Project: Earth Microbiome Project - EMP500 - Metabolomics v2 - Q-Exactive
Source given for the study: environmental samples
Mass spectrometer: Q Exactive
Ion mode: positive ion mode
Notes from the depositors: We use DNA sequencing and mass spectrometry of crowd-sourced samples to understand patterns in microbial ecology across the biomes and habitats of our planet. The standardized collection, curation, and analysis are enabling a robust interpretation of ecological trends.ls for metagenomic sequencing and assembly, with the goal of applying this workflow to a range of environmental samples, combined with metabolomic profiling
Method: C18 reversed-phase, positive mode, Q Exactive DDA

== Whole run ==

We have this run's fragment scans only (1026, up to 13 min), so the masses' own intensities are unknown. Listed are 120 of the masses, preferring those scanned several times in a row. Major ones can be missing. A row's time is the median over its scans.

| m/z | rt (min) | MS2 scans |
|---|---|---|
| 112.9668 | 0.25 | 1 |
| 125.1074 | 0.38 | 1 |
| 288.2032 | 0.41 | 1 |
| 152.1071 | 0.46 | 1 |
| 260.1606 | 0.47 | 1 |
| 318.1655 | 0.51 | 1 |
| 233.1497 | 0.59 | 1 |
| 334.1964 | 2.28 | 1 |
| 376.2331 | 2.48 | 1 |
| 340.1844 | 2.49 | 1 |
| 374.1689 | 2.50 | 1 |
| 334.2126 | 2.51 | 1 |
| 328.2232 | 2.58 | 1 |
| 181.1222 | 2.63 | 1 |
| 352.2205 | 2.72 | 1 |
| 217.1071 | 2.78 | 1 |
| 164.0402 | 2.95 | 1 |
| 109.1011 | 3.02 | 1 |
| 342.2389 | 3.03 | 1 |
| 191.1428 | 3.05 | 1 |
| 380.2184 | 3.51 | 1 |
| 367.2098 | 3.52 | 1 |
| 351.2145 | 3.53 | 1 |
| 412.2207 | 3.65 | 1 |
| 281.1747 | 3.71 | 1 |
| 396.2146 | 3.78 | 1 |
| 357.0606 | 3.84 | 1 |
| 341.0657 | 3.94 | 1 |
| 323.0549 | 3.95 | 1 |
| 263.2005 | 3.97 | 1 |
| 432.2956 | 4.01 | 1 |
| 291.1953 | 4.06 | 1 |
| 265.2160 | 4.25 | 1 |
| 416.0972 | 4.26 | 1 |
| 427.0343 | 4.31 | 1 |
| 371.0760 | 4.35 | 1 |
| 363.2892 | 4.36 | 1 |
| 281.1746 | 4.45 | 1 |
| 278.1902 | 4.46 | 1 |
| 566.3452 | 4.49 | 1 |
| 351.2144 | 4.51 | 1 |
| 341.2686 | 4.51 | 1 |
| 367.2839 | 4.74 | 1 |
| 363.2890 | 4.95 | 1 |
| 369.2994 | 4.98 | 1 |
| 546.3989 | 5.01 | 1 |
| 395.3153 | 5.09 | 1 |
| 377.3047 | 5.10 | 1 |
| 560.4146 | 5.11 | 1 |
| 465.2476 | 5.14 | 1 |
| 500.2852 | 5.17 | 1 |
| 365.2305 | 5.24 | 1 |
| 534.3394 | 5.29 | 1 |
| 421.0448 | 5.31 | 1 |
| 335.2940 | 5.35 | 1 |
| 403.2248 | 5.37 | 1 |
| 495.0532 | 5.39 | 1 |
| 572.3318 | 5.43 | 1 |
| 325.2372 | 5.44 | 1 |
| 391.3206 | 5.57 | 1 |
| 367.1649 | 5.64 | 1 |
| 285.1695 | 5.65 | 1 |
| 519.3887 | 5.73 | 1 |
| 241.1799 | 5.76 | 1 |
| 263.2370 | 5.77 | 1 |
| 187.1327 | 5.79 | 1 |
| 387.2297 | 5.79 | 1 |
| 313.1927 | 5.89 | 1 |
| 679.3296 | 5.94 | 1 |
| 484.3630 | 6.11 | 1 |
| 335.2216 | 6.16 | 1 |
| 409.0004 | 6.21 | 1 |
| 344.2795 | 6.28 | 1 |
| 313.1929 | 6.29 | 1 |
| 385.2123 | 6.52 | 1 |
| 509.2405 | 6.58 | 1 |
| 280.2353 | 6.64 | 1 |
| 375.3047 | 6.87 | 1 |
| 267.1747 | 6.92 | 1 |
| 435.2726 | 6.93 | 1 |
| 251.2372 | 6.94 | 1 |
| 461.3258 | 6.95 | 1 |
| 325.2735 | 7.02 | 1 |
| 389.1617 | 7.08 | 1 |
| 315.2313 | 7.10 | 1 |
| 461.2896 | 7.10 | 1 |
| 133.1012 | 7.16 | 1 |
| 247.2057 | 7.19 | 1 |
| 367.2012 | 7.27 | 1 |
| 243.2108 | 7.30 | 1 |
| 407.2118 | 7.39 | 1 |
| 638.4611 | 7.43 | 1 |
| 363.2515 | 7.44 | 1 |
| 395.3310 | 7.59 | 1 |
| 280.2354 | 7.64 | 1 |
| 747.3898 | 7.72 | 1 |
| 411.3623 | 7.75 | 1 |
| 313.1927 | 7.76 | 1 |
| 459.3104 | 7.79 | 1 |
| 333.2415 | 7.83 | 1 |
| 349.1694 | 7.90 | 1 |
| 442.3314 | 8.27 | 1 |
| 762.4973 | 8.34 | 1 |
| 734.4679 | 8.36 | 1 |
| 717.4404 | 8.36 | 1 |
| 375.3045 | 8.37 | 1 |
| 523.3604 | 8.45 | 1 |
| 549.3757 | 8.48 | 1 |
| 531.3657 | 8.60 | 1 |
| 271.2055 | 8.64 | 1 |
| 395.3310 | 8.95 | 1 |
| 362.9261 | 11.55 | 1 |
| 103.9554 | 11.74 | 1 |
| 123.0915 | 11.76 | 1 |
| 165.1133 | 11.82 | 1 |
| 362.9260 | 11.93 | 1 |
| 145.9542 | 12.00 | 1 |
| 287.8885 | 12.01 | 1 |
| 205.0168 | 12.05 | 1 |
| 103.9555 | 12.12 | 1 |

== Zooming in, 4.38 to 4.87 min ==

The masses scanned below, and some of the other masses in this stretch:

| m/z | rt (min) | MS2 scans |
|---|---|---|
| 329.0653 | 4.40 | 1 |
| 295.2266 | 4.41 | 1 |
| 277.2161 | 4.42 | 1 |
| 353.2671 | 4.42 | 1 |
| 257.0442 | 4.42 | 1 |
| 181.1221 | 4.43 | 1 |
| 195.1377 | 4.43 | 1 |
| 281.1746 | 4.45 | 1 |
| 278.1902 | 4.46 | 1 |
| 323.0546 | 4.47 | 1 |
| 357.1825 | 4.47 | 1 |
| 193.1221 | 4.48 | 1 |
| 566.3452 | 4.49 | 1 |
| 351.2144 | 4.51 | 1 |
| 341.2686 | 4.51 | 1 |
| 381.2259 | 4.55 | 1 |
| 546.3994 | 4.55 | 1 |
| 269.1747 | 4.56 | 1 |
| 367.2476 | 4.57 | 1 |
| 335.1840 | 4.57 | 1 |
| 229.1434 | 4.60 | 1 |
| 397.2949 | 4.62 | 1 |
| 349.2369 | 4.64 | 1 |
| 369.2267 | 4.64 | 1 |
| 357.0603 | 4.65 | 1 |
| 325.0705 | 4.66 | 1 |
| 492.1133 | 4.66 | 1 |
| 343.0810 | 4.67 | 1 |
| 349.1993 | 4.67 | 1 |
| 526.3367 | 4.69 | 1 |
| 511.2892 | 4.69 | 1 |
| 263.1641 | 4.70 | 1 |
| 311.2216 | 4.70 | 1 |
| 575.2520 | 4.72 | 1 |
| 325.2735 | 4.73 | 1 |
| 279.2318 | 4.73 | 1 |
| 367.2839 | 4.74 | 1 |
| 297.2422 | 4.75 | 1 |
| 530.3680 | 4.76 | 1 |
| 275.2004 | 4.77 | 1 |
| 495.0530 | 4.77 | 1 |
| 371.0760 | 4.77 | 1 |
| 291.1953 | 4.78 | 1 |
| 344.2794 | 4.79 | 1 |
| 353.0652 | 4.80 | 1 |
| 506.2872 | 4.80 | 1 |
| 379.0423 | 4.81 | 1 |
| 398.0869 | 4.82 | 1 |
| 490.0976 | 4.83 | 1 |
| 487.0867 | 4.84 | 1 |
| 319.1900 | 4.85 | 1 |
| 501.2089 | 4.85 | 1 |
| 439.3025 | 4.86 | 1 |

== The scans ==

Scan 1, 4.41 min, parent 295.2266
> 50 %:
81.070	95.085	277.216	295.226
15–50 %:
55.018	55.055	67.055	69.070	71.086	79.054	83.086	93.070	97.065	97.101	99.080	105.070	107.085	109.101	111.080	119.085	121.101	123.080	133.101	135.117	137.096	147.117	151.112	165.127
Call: Ion formula C18H31O3+; adduct and structure open. Confidence 1.00.
Peak assignments: m/z 55.018 C3H3O+ | m/z 55.055 C4H7+ | m/z 67.055 C5H7+ | m/z 69.070 C5H9+ | m/z 71.086 C5H11+ | m/z 79.054 C6H7+ | m/z 81.070 C6H9+ | m/z 83.086 C6H11+ | m/z 93.070 C7H9+ | m/z 95.085 C7H11+ | m/z 97.065 C6H9O+ (C12H22O2 lost) | m/z 97.101 C7H13+ (C11H18O3 lost) | m/z 99.080 C6H11O+ (C12H20O2 lost) | m/z 105.070 C8H9+ (C10H22O3 lost) | m/z 107.085 C8H11+ (C10H20O3 lost) | m/z 109.101 C8H13+ (C10H18O3 lost) | m/z 111.080 C7H11O+ (C11H20O2 lost) | m/z 119.085 C9H11+ (C9H20O3 lost) | m/z 123.080 C8H11O+ (C10H20O2 lost) | m/z 137.096 C9H13O+ (C9H18O2 lost) | m/z 151.112 C10H15O+ (C8H16O2 lost) | m/z 165.127 C11H17O+ (C7H14O2 lost) | m/z 277.216 C18H29O2+ (H2O lost) | m/z 295.226 C18H31O3+ precursor

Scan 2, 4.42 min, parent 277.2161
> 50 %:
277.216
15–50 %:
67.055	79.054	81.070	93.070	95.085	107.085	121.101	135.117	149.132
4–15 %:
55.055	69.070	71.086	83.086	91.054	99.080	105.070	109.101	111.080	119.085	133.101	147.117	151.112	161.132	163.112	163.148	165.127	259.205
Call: Ion formula C18H29O2+; adduct and structure open. Confidence 1.00.
Peak assignments: m/z 55.055 C4H7+ | m/z 67.055 C5H7+ | m/z 69.070 C5H9+ | m/z 71.086 C5H11+ | m/z 79.054 C6H7+ (C12H22O2 lost) | m/z 81.070 C6H9+ (C12H20O2 lost) | m/z 83.086 C6H11+ (C12H18O2 lost) | m/z 91.054 C7H7+ (C11H22O2 lost) | m/z 93.070 C7H9+ (C11H20O2 lost) | m/z 95.085 C7H11+ (C11H18O2 lost) | m/z 99.080 C6H11O+ (C12H18O lost) | m/z 105.070 C8H9+ (C10H20O2 lost) | m/z 107.085 C8H11+ (C10H18O2 lost) | m/z 109.101 C8H13+ (C10H16O2 lost) | m/z 111.080 C7H11O+ (C11H18O lost) | m/z 119.085 C9H11+ (C9H18O2 lost) | m/z 149.132 C11H17+ (C7H12O2 lost) | m/z 151.112 C10H15O+ (C8H14O lost) | m/z 161.132 C12H17+ (C6H12O2 lost) | m/z 163.112 C11H15O+ (C7H14O lost) | m/z 163.148 C12H19+ (C6H10O2 lost) | m/z 165.127 C11H17O+ (C7H12O lost) | m/z 259.205 C18H27O+ (H2O lost) | m/z 277.216 C18H29O2+ precursor

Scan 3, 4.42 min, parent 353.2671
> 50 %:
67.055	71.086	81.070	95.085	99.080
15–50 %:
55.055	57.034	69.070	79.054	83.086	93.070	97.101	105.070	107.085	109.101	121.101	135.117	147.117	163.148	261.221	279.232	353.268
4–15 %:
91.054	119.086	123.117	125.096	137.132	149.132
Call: Ion formula C21H37O4+; adduct and structure open. Confidence 1.00.
Peak assignments: m/z 55.055 C4H7+ | m/z 57.034 C3H5O+ | m/z 67.055 C5H7+ | m/z 69.070 C5H9+ | m/z 71.086 C5H11+ | m/z 79.054 C6H7+ | m/z 81.070 C6H9+ | m/z 83.086 C6H11+ | m/z 91.054 C7H7+ | m/z 93.070 C7H9+ | m/z 95.085 C7H11+ | m/z 97.101 C7H13+ | m/z 99.080 C6H11O+ | m/z 105.070 C8H9+ | m/z 107.085 C8H11+ | m/z 109.101 C8H13+ | m/z 119.086 C9H11+ | m/z 123.117 C9H15+ | m/z 125.096 C8H13O+ | m/z 137.132 C10H17+ | m/z 149.132 C11H17+ | m/z 163.148 C12H19+ (C9H18O4 lost) | m/z 261.221 C18H29O+ (C3H8O3 lost) | m/z 279.232 C18H31O2+ (C3H6O2 lost) | m/z 353.268 C21H37O4+ precursor

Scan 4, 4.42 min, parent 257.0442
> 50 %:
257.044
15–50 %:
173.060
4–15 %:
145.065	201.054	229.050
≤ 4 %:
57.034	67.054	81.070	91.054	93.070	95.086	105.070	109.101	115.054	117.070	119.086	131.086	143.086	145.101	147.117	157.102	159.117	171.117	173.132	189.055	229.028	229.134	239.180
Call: C14H9O5+; most likely C14H8O5 as [M+H]+. No structure assigned. Confidence 0.76.
Peak assignments: m/z 173.060 C11H9O2+ (C3O3 lost) | m/z 201.054 C12H9O3+ (C2O2 lost) | m/z 229.050 C13H9O4+ (CO lost) | m/z 257.044 C14H9O5+ precursor

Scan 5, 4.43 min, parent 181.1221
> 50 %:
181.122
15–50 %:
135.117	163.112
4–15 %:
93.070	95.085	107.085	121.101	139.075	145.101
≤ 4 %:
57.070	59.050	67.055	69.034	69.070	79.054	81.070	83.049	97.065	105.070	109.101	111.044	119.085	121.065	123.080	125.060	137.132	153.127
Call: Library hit: Dihydroactinidiolide; C11H16O2; [M+H]+; CC1(C)CCCC2(C)OC(=O)C=C12.
Peak assignments: m/z 57.070 C4H9+ (C7H8O2 lost) | m/z 59.050 C3H7O+ (C8H10O lost) | m/z 67.055 C5H7+ (C6H10O2 lost) | m/z 69.034 C4H5O+ (C7H12O lost) | m/z 69.070 C5H9+ (C6H8O2 lost) | m/z 79.054 C6H7+ (C5H10O2 lost) | m/z 81.070 C6H9+ (C5H8O2 lost) | m/z 93.070 C7H9+ (C4H8O2 lost) | m/z 95.085 C7H11+ (C4H6O2 lost) | m/z 97.065 C6H9O+ (C5H8O lost) | m/z 105.070 C8H9+ (C3H8O2 lost) | m/z 107.085 C8H11+ (C3H6O2 lost) | m/z 109.101 C8H13+ (C3H4O2 lost) | m/z 111.044 C6H7O2+ (C5H10 lost) | m/z 119.085 C9H11+ (C2H6O2 lost) | m/z 121.065 C8H9O+ (C3H8O lost) | m/z 123.080 C8H11O+ (C3H6O lost) | m/z 125.060 C7H9O2+ (C4H8 lost) | m/z 137.132 C10H17+ (CO2 lost) | m/z 139.075 C8H11O2+ (C3H6 lost) | m/z 145.101 C11H13+ (2 H2O lost) | m/z 153.127 C10H17O+ (CO lost) | m/z 163.112 C11H15O+ (H2O lost) | m/z 181.122 C11H17O2+ precursor

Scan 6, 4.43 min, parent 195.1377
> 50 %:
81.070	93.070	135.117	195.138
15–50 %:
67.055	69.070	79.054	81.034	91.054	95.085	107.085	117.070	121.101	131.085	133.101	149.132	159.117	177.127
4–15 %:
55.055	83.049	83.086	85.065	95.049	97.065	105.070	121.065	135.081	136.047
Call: Ion formula C12H19O2+; adduct and structure open. Confidence 1.00.
Peak assignments: m/z 55.055 C4H7+ (C8H12O2 lost) | m/z 67.055 C5H7+ (C7H12O2 lost) | m/z 69.070 C5H9+ (C7H10O2 lost) | m/z 79.054 C6H7+ (C6H12O2 lost) | m/z 81.034 C5H5O+ (C7H14O lost) | m/z 81.070 C6H9+ (C6H10O2 lost) | m/z 83.049 C5H7O+ (C7H12O lost) | m/z 83.086 C6H11+ (C6H8O2 lost) | m/z 85.065 C5H9O+ (C7H10O lost) | m/z 91.054 C7H7+ (C5H12O2 lost) | m/z 93.070 C7H9+ (C5H10O2 lost) | m/z 95.049 C6H7O+ (C6H12O lost) | m/z 95.085 C7H11+ (C5H8O2 lost) | m/z 97.065 C6H9O+ (C6H10O lost) | m/z 105.070 C8H9+ (C4H10O2 lost) | m/z 107.085 C8H11+ (C4H8O2 lost) | m/z 117.070 C9H9+ | m/z 121.065 C8H9O+ (C4H10O lost) | m/z 131.085 C10H11+ | m/z 135.081 C9H11O+ (C3H8O lost) | m/z 149.132 C11H17+ (CH2O2 lost) | m/z 159.117 C12H15+ (2 H2O lost) | m/z 177.127 C12H17O+ (H2O lost) | m/z 195.138 C12H19O2+ precursor

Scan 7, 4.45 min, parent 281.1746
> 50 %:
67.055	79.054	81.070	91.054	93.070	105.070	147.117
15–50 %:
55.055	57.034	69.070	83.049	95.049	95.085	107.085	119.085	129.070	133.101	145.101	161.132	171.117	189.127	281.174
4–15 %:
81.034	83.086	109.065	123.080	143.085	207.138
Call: Ion formula C16H25O4+; adduct and structure open. Confidence 1.00.
Peak assignments: m/z 55.055 C4H7+ | m/z 57.034 C3H5O+ | m/z 67.055 C5H7+ | m/z 69.070 C5H9+ | m/z 79.054 C6H7+ | m/z 81.034 C5H5O+ | m/z 81.070 C6H9+ | m/z 83.049 C5H7O+ (C11H18O3 lost) | m/z 83.086 C6H11+ (C10H14O4 lost) | m/z 91.054 C7H7+ (C9H18O4 lost) | m/z 93.070 C7H9+ (C9H16O4 lost) | m/z 95.049 C6H7O+ (C10H18O3 lost) | m/z 95.085 C7H11+ (C9H14O4 lost) | m/z 105.070 C8H9+ (C8H16O4 lost) | m/z 107.085 C8H11+ (C8H14O4 lost) | m/z 109.065 C7H9O+ (C9H16O3 lost) | m/z 119.085 C9H11+ (C7H14O4 lost) | m/z 123.080 C8H11O+ (C8H14O3 lost) | m/z 129.070 C10H9+ | m/z 143.085 C11H11+ | m/z 145.101 C11H13+ (C5H12O4 lost) | m/z 161.132 C12H17+ (C4H8O4 lost) | m/z 171.117 C13H15+ | m/z 189.127 C13H17O+ (C3H8O3 lost) | m/z 207.138 C13H19O2+ (C3H6O2 lost) | m/z 281.174 C16H25O4+ precursor

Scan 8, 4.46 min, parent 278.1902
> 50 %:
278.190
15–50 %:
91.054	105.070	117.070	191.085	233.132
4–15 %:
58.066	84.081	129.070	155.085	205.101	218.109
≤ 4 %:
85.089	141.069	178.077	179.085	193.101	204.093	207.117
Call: Neutral formula C20H23N ([M+H]+); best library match Amitriptyline, SMILES C1(=CCCN(C)C)c2ccccc2CCc2ccccc21.
Peak assignments: m/z 58.066 C3H8N+ dimethyliminium | m/z 84.081 C5H10N+ (C15H14 lost) | m/z 91.054 C7H7+ benzyl/tropylium | m/z 105.070 C8H9+ (C12H15N lost) | m/z 117.070 C9H9+ (C11H15N lost) | m/z 129.070 C10H9+ (C10H15N lost) | m/z 141.069 C11H9+ (C9H15N lost) | m/z 155.085 C12H11+ (C8H13N lost) | m/z 179.085 C14H11+ (C6H13N lost) | m/z 191.085 C15H11+ (C5H13N lost) | m/z 193.101 C15H13+ (C5H11N lost) | m/z 205.101 C16H13+ (*C=C1c2ccccc2CCc2ccccc21) | m/z 207.117 C16H15+ (*C=C1c2ccccc2CCc2ccccc21) | m/z 218.109 C17H14+• | m/z 233.132 C18H17+ (C2H7N lost) | m/z 278.190 C20H24N+ precursor

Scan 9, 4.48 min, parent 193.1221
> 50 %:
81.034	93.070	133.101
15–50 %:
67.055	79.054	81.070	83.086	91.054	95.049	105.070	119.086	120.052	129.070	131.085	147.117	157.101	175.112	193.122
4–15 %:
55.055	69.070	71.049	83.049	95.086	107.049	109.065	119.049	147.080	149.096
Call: Ion formula C12H17O2+; adduct and structure open. Confidence 1.00.
Peak assignments: m/z 55.055 C4H7+ (C8H10O2 lost) | m/z 67.055 C5H7+ (C7H10O2 lost) | m/z 69.070 C5H9+ (C7H8O2 lost) | m/z 71.049 C4H7O+ (C8H10O lost) | m/z 79.054 C6H7+ (C6H10O2 lost) | m/z 81.034 C5H5O+ (C7H12O lost) | m/z 81.070 C6H9+ (C6H8O2 lost) | m/z 83.049 C5H7O+ (C7H10O lost) | m/z 83.086 C6H11+ (C6H6O2 lost) | m/z 91.054 C7H7+ (C5H10O2 lost) | m/z 93.070 C7H9+ (C5H8O2 lost) | m/z 95.049 C6H7O+ (C6H10O lost) | m/z 95.086 C7H11+ (C5H6O2 lost) | m/z 105.070 C8H9+ (C4H8O2 lost) | m/z 107.049 C7H7O+ (C5H10O lost) | m/z 109.065 C7H9O+ (C5H8O lost) | m/z 119.049 C8H7O+ (C4H10O lost) | m/z 119.086 C9H11+ (C3H6O2 lost) | m/z 129.070 C10H9+ | m/z 131.085 C10H11+ (C2H6O2 lost) | m/z 147.080 C10H11O+ (C2H6O lost) | m/z 149.096 C10H13O+ (C2H4O lost) | m/z 157.101 C12H13+ (2 H2O lost) | m/z 175.112 C12H15O+ (H2O lost) | m/z 193.122 C12H17O2+ precursor

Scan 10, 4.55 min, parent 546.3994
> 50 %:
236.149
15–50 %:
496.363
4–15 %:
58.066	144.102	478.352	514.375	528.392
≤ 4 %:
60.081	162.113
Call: Formula only (level 4): C29H55NO8, [M+H]+.
Peak assignments: m/z 58.066 C3H8N+ | m/z 144.102 C7H14NO2+ | m/z 236.149 C10H22NO5+ | m/z 478.352 C28H48NO5+ | m/z 496.363 C28H50NO6+ | m/z 514.375 C28H52NO7+ (CH4O lost)

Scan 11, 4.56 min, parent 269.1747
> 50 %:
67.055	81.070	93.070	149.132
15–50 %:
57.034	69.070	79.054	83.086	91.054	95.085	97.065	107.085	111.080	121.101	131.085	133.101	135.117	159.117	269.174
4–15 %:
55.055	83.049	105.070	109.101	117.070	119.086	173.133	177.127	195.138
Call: Ion formula C15H25O4+; adduct and structure open. Confidence 1.00.
Peak assignments: m/z 55.055 C4H7+ | m/z 57.034 C3H5O+ | m/z 67.055 C5H7+ | m/z 69.070 C5H9+ | m/z 79.054 C6H7+ (C9H18O4 lost) | m/z 81.070 C6H9+ (C9H16O4 lost) | m/z 83.049 C5H7O+ (C10H18O3 lost) | m/z 83.086 C6H11+ (C9H14O4 lost) | m/z 91.054 C7H7+ (C8H18O4 lost) | m/z 93.070 C7H9+ (C8H16O4 lost) | m/z 95.085 C7H11+ (C8H14O4 lost) | m/z 97.065 C6H9O+ (C9H16O3 lost) | m/z 105.070 C8H9+ (C7H16O4 lost) | m/z 107.085 C8H11+ (C7H14O4 lost) | m/z 109.101 C8H13+ (C7H12O4 lost) | m/z 111.080 C7H11O+ (C8H14O3 lost) | m/z 117.070 C9H9+ | m/z 119.086 C9H11+ (C6H14O4 lost) | m/z 131.085 C10H11+ | m/z 149.132 C11H17+ (C4H8O4 lost) | m/z 159.117 C12H15+ | m/z 173.133 C13H17+ | m/z 177.127 C12H17O+ (C3H8O3 lost) | m/z 195.138 C12H19O2+ (C3H6O2 lost) | m/z 269.174 C15H25O4+ precursor

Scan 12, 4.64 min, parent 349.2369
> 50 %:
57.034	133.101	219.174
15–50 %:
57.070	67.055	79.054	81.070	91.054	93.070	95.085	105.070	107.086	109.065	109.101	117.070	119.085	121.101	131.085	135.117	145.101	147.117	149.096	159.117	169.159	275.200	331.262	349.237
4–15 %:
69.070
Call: Ion formula C21H33O4+; adduct and structure open. Confidence 0.98.
Peak assignments: m/z 57.034 C3H5O+ | m/z 57.070 C4H9+ | m/z 67.055 C5H7+ | m/z 69.070 C5H9+ | m/z 79.054 C6H7+ | m/z 81.070 C6H9+ | m/z 91.054 C7H7+ | m/z 93.070 C7H9+ | m/z 95.085 C7H11+ | m/z 105.070 C8H9+ | m/z 107.086 C8H11+ | m/z 109.065 C7H9O+ | m/z 109.101 C8H13+ | m/z 117.070 C9H9+ | m/z 119.085 C9H11+ | m/z 131.085 C10H11+ | m/z 145.101 C11H13+ | m/z 149.096 C10H13O+ | m/z 159.117 C12H15+ (C9H18O4 lost) | m/z 169.159 C11H21O+ (C10H12O3 lost) | m/z 219.174 C15H23O+ (C6H10O3 lost) | m/z 275.200 C18H27O2+ (C3H6O2 lost) | m/z 349.237 C21H33O4+ precursor

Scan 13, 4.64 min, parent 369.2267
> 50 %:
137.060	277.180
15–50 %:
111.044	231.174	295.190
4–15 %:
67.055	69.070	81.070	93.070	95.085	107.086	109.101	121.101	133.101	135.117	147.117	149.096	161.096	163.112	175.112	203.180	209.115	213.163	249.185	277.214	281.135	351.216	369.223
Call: Ion formula C20H33O6+; adduct and structure open. Confidence 0.92.
Peak assignments: m/z 67.055 C5H7+ | m/z 69.070 C5H9+ | m/z 81.070 C6H9+ | m/z 93.070 C7H9+ | m/z 95.085 C7H11+ | m/z 107.086 C8H11+ | m/z 109.101 C8H13+ | m/z 111.044 C6H7O2+ | m/z 137.060 C8H9O2+ | m/z 149.096 C10H13O+ | m/z 161.096 C11H13O+ | m/z 163.112 C11H15O+ | m/z 175.112 C12H15O+ (C8H18O5 lost) | m/z 203.180 C15H23+ (C5H10O6 lost) | m/z 231.174 C16H23O+ (C4H10O5 lost) | m/z 249.185 C16H25O2+ (C4H8O4 lost) | m/z 277.180 C17H25O3+ (C3H8O3 lost) | m/z 295.190 C17H27O4+ (C3H6O2 lost) | m/z 351.216 C20H31O5+ (H2O lost) | m/z 369.223 C20H33O6+ precursor

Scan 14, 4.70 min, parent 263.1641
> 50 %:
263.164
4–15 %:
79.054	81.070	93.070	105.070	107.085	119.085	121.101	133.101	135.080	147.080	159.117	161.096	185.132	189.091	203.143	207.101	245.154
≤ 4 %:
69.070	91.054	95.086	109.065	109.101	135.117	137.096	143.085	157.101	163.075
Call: Ion formula C16H23O3+; adduct and structure open. Confidence 1.00.
Peak assignments: m/z 69.070 C5H9+ (C11H14O3 lost) | m/z 79.054 C6H7+ (C10H16O3 lost) | m/z 81.070 C6H9+ (C10H14O3 lost) | m/z 91.054 C7H7+ (C9H16O3 lost) | m/z 93.070 C7H9+ (C9H14O3 lost) | m/z 95.086 C7H11+ (C9H12O3 lost) | m/z 105.070 C8H9+ (C8H14O3 lost) | m/z 107.085 C8H11+ (C8H12O3 lost) | m/z 109.065 C7H9O+ (C9H14O2 lost) | m/z 109.101 C8H13+ (C8H10O3 lost) | m/z 119.085 C9H11+ (C7H12O3 lost) | m/z 135.080 C9H11O+ (C7H12O2 lost) | m/z 137.096 C9H13O+ (C7H10O2 lost) | m/z 143.085 C11H11+ (C5H12O3 lost) | m/z 147.080 C10H11O+ (C6H12O2 lost) | m/z 157.101 C12H13+ (C4H10O3 lost) | m/z 159.117 C12H15+ (C4H8O3 lost) | m/z 161.096 C11H13O+ (C5H10O2 lost) | m/z 163.075 C10H11O2+ (C6H12O lost) | m/z 185.132 C14H17+ (C2H6O3 lost) | m/z 189.091 C12H13O2+ (C4H10O lost) | m/z 203.143 C14H19O+ (C2H4O2 lost) | m/z 207.101 C12H15O3+ (C4H8 lost) | m/z 245.154 C16H21O2+ (H2O lost) | m/z 263.164 C16H23O3+ precursor

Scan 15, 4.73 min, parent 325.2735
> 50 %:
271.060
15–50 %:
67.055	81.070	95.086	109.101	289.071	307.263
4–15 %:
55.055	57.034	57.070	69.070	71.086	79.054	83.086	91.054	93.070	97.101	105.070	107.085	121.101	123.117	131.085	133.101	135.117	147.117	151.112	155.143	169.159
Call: Ion formula C20H37O3+; adduct and structure open. Confidence 1.00.
Peak assignments: m/z 55.055 C4H7+ | m/z 57.034 C3H5O+ | m/z 57.070 C4H9+ | m/z 67.055 C5H7+ | m/z 69.070 C5H9+ | m/z 71.086 C5H11+ | m/z 79.054 C6H7+ | m/z 81.070 C6H9+ | m/z 83.086 C6H11+ | m/z 91.054 C7H7+ | m/z 93.070 C7H9+ | m/z 95.086 C7H11+ | m/z 97.101 C7H13+ | m/z 105.070 C8H9+ | m/z 107.085 C8H11+ | m/z 109.101 C8H13+ | m/z 123.117 C9H15+ | m/z 131.085 C10H11+ | m/z 151.112 C10H15O+ (C10H22O2 lost) | m/z 155.143 C10H19O+ (C10H18O2 lost) | m/z 169.159 C11H21O+ (C9H16O2 lost) | m/z 307.263 C20H35O2+ (H2O lost)

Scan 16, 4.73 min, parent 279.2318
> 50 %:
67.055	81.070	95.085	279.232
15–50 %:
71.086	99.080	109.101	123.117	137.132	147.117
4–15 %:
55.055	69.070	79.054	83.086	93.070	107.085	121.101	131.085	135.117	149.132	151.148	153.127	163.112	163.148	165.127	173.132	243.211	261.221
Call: Ion formula C18H31O2+; adduct and structure open. Confidence 1.00. Class: Fatty Acyls.
Peak assignments: m/z 55.055 C4H7+ | m/z 67.055 C5H7+ | m/z 69.070 C5H9+ | m/z 71.086 C5H11+ | m/z 79.054 C6H7+ | m/z 81.070 C6H9+ (C12H22O2 lost) | m/z 83.086 C6H11+ (C12H20O2 lost) | m/z 93.070 C7H9+ (C11H22O2 lost) | m/z 95.085 C7H11+ (C11H20O2 lost) | m/z 99.080 C6H11O+ (C12H20O lost) | m/z 107.085 C8H11+ (C10H20O2 lost) | m/z 109.101 C8H13+ (C10H18O2 lost) | m/z 123.117 C9H15+ (C9H16O2 lost) | m/z 131.085 C10H11+ | m/z 137.132 C10H17+ (C8H14O2 lost) | m/z 149.132 C11H17+ (C7H14O2 lost) | m/z 151.148 C11H19+ (C7H12O2 lost) | m/z 153.127 C10H17O+ (C8H14O lost) | m/z 163.112 C11H15O+ (C7H16O lost) | m/z 163.148 C12H19+ (C6H12O2 lost) | m/z 165.127 C11H17O+ (C7H14O lost) | m/z 243.211 C18H27+ (2 H2O lost) | m/z 261.221 C18H29O+ (H2O lost) | m/z 279.232 C18H31O2+ precursor

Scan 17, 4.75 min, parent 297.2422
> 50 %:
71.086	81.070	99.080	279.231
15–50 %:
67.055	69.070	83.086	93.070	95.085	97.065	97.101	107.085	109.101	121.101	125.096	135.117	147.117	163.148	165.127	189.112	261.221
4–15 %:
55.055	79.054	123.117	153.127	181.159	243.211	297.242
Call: Ion formula C18H33O3+; adduct and structure open. Confidence 1.00.
Peak assignments: m/z 55.055 C4H7+ | m/z 67.055 C5H7+ | m/z 69.070 C5H9+ | m/z 71.086 C5H11+ | m/z 79.054 C6H7+ | m/z 81.070 C6H9+ | m/z 83.086 C6H11+ | m/z 93.070 C7H9+ | m/z 95.085 C7H11+ | m/z 97.065 C6H9O+ | m/z 97.101 C7H13+ | m/z 99.080 C6H11O+ (C12H22O2 lost) | m/z 107.085 C8H11+ (C10H22O3 lost) | m/z 109.101 C8H13+ (C10H20O3 lost) | m/z 123.117 C9H15+ (C9H18O3 lost) | m/z 125.096 C8H13O+ (C10H20O2 lost) | m/z 153.127 C10H17O+ (C8H16O2 lost) | m/z 163.148 C12H19+ (C6H14O3 lost) | m/z 165.127 C11H17O+ (C7H16O2 lost) | m/z 181.159 C12H21O+ (C6H12O2 lost) | m/z 243.211 C18H27+ (3 H2O lost) | m/z 261.221 C18H29O+ (2 H2O lost) | m/z 279.231 C18H31O2+ (H2O lost) | m/z 297.242 C18H33O3+ precursor

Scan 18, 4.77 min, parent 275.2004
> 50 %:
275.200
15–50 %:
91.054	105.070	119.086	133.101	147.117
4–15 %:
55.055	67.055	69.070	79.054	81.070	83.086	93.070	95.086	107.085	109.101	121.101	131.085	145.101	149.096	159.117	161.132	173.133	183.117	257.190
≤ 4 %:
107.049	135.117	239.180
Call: Ion formula C18H27O2+; adduct and structure open. Confidence 1.00.
Peak assignments: m/z 55.055 C4H7+ | m/z 67.055 C5H7+ | m/z 69.070 C5H9+ | m/z 79.054 C6H7+ (C12H20O2 lost) | m/z 81.070 C6H9+ (C12H18O2 lost) | m/z 83.086 C6H11+ (C12H16O2 lost) | m/z 91.054 C7H7+ (C11H20O2 lost) | m/z 93.070 C7H9+ (C11H18O2 lost) | m/z 95.086 C7H11+ (C11H16O2 lost) | m/z 105.070 C8H9+ (C10H18O2 lost) | m/z 107.049 C7H7O+ (C11H20O lost) | m/z 107.085 C8H11+ (C10H16O2 lost) | m/z 109.101 C8H13+ (C10H14O2 lost) | m/z 119.086 C9H11+ (C9H16O2 lost) | m/z 131.085 C10H11+ (C8H16O2 lost) | m/z 145.101 C11H13+ (C7H14O2 lost) | m/z 149.096 C10H13O+ (C8H14O lost) | m/z 159.117 C12H15+ (C6H12O2 lost) | m/z 161.132 C12H17+ (C6H10O2 lost) | m/z 173.133 C13H17+ (C5H10O2 lost) | m/z 239.180 C18H23+ (2 H2O lost) | m/z 257.190 C18H25O+ (H2O lost) | m/z 275.200 C18H27O2+ precursor

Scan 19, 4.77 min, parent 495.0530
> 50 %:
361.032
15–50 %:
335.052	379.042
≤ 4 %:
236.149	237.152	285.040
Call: Fumarprotocetraric Acid, Cc1cc(O)c(C=O)c2c1C(=O)Oc1c(COC(=O)C=CC(=O)O)c(O)c(C(=O)O)c(C)c1O2; C22H16O12, [M+Na]+. No standard was run. Confidence 0.93.
Ranked candidates for C22H16O12 [M+Na]+: 0.93 Fumarprotocetraric Acid, Cc1cc(O)c(C=O)c2c1C(=O)Oc1c(COC(=O)C=CC(=O)O)c(O)c(C(=O)O)c(C)c1O2 | 0.05 Cc1cc(O)c(C=O)c2c1C(=O)Oc1c(CC(=O)OC=CC(=O)O)c(O)c(C(=O)O)c(C)c1O2 | 0.02 none of these
Peak assignments: m/z 335.052 C17H12NaO6+ (C5H4O6 lost) | m/z 361.032 C18H10NaO7+ (C4H6O5 lost) | m/z 379.042 C18H12NaO8+ (C4H4O4 lost)

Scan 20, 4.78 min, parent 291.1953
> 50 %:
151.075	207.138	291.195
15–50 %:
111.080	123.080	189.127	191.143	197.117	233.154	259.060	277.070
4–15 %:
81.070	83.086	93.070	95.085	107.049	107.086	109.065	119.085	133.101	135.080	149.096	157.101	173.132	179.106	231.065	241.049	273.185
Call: Ion formula C18H27O3+; adduct and structure open. Confidence 0.99.
Peak assignments: m/z 81.070 C6H9+ | m/z 83.086 C6H11+ | m/z 93.070 C7H9+ (C11H18O3 lost) | m/z 95.085 C7H11+ (C11H16O3 lost) | m/z 107.049 C7H7O+ (C11H20O2 lost) | m/z 107.086 C8H11+ (C10H16O3 lost) | m/z 109.065 C7H9O+ (C11H18O2 lost) | m/z 111.080 C7H11O+ (C11H16O2 lost) | m/z 119.085 C9H11+ (C9H16O3 lost) | m/z 123.080 C8H11O+ (C10H16O2 lost) | m/z 135.080 C9H11O+ (C9H16O2 lost) | m/z 149.096 C10H13O+ (C8H14O2 lost) | m/z 151.075 C9H11O2+ (C9H16O lost) | m/z 157.101 C12H13+ (C6H14O3 lost) | m/z 173.132 C13H17+ (C5H10O3 lost) | m/z 179.106 C11H15O2+ (C7H12O lost) | m/z 189.127 C13H17O+ (C5H10O2 lost) | m/z 191.143 C13H19O+ (C5H8O2 lost) | m/z 197.117 C11H17O3+ (C7H10 lost) | m/z 207.138 C13H19O2+ (C5H8O lost) | m/z 233.154 C15H21O2+ (C3H6O lost) | m/z 273.185 C18H25O2+ (H2O lost) | m/z 291.195 C18H27O3+ precursor

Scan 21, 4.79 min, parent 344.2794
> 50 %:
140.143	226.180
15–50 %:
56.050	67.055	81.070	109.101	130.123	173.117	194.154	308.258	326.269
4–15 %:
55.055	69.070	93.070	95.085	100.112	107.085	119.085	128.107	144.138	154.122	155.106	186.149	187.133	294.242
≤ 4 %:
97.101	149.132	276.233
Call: Ion formula C19H38NO4+; adduct and structure open. Confidence 0.97.
Peak assignments: m/z 55.055 C4H7+ | m/z 56.050 C3H6N+ | m/z 67.055 C5H7+ | m/z 69.070 C5H9+ | m/z 81.070 C6H9+ | m/z 93.070 C7H9+ | m/z 95.085 C7H11+ | m/z 100.112 C6H14N+ | m/z 107.085 C8H11+ | m/z 109.101 C8H13+ | m/z 119.085 C9H11+ | m/z 128.107 C7H14NO+ | m/z 130.123 C7H16NO+ | m/z 140.143 C9H18N+ | m/z 144.138 C8H18NO+ | m/z 154.122 C9H16NO+ (C10H22O3 lost) | m/z 155.106 C9H15O2+ (C10H23NO2 lost) | m/z 173.117 C9H17O3+ (C10H21NO lost) | m/z 186.149 C10H20NO2+ (C9H18O2 lost) | m/z 187.133 C10H19O3+ (C9H19NO lost) | m/z 226.180 C13H24NO2+ (C6H14O2 lost) | m/z 294.242 C18H32NO2+ | m/z 308.258 C19H34NO2+ (2 H2O lost) | m/z 326.269 C19H36NO3+ (H2O lost)

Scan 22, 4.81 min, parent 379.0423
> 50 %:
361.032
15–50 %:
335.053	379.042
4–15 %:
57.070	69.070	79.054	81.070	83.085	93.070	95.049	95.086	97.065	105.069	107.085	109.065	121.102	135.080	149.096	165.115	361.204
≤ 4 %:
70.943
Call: Best ion formula, uncertain: C18H12NaO8+. Confidence 0.69.
Peak assignments: m/z 79.054 C6H7+ | m/z 95.049 C6H7O+ | m/z 335.053 C17H12NaO6+ (CO2 lost) | m/z 361.032 C18H10NaO7+ (H2O lost) | m/z 379.042 C18H12NaO8+ precursor

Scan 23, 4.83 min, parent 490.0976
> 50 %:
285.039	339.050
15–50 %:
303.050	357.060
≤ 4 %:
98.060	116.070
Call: Appears at about the same time as scan 19, and together they fit one molecule, C22H16O12, as [M+Na]+ there and [M+NH4]+ here. [M+NH4]+ of C22H16O12, probably Fumarprotocetraric Acid, Cc1cc(O)c(C=O)c2c1C(=O)Oc1c(COC(=O)C=CC(=O)O)c(O)c(C(=O)O)c(C)c1O2. Confidence 0.87.
Ranked candidates: 0.87 Fumarprotocetraric Acid, Cc1cc(O)c(C=O)c2c1C(=O)Oc1c(COC(=O)C=CC(=O)O)c(O)c(C(=O)O)c(C)c1O2 as [M+NH4]+ | 0.03 Cc1cc(O)c(C=O)c2c1C(=O)Oc1c(CO)c(O)c(C(=O)NC(CC(=O)O)C(=O)O)c(C)c1O2 as [M+H]+ (in silico) | 0.10 none of these
Peak assignments: m/z 285.039 C15H9O6+ | m/z 303.050 C15H11O7+ (C7H9NO5 lost) | m/z 339.050 C18H11O7+ (C4H9NO5 lost) | m/z 357.060 C18H13O8+ (C4H7NO4 lost)

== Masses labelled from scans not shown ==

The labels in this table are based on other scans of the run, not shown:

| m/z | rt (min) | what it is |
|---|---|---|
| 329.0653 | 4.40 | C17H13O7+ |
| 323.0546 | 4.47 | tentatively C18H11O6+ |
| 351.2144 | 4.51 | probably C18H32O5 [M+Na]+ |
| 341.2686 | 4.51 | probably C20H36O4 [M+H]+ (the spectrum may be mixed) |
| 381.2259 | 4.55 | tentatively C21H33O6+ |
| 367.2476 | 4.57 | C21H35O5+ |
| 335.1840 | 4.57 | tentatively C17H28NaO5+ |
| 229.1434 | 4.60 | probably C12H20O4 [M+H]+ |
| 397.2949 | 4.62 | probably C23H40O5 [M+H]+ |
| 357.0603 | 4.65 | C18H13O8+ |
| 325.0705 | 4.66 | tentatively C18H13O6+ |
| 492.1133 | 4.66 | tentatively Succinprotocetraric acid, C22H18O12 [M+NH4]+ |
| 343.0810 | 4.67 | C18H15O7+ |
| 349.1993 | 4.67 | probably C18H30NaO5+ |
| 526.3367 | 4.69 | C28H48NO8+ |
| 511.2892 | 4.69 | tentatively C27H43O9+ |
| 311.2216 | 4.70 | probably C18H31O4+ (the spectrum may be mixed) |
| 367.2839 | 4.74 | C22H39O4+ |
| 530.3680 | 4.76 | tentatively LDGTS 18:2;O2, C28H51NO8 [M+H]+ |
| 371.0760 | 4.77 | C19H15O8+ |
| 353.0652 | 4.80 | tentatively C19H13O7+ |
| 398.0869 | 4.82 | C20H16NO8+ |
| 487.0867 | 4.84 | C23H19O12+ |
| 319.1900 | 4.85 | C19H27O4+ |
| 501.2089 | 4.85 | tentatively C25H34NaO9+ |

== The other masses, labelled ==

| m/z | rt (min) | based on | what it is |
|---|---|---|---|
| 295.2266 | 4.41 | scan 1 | C18H31O3+ |
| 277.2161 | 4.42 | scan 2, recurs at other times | C18H29O2+ (perhaps background, or a peak's tail) |
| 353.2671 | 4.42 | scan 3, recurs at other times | C21H37O4+ (perhaps background, or a peak's tail) |
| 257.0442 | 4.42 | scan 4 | probably C14H8O5 [M+H]+ |
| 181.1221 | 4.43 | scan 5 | putatively Dihydroactinidiolide, C11H16O2 [M+H]+ |
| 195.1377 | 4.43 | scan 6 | C12H19O2+ |
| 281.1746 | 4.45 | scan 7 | C16H25O4+ |
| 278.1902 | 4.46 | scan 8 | putatively Amitriptyline, C20H23N [M+H]+ |
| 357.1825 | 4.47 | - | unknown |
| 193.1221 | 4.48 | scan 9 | C12H17O2+ |
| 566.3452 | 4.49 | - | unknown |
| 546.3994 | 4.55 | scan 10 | probably C29H55NO8 [M+H]+ |
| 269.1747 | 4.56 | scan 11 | C15H25O4+ |
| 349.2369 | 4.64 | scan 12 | C21H33O4+ |
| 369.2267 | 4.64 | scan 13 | C20H33O6+ |
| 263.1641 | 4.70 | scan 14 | C16H23O3+ |
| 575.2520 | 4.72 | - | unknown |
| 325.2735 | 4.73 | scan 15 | C20H37O3+ |
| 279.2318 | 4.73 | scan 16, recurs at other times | C18H31O2+ (perhaps background, or a peak's tail) |
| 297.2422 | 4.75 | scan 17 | C18H33O3+ |
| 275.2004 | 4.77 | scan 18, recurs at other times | C18H27O2+ (perhaps background, or a peak's tail) |
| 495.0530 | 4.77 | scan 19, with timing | probably [M+Na]+ of the molecule that gives 490.0976 (likely Fumarprotocetraric Acid) |
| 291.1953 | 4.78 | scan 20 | C18H27O3+ |
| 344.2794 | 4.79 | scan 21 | C19H38NO4+ |
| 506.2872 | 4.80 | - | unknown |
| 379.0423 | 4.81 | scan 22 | tentatively C18H12NaO8+ |
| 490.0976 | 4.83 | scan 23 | likely Fumarprotocetraric Acid, C22H16O12 [M+NH4]+ |
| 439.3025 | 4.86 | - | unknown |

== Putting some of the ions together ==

- At 4.83 min, 2 masses probably come from one molecule, likely Fumarprotocetraric Acid (C22H16O12): 490.0976 [M+NH4]+ and 495.0530 [M+Na]+.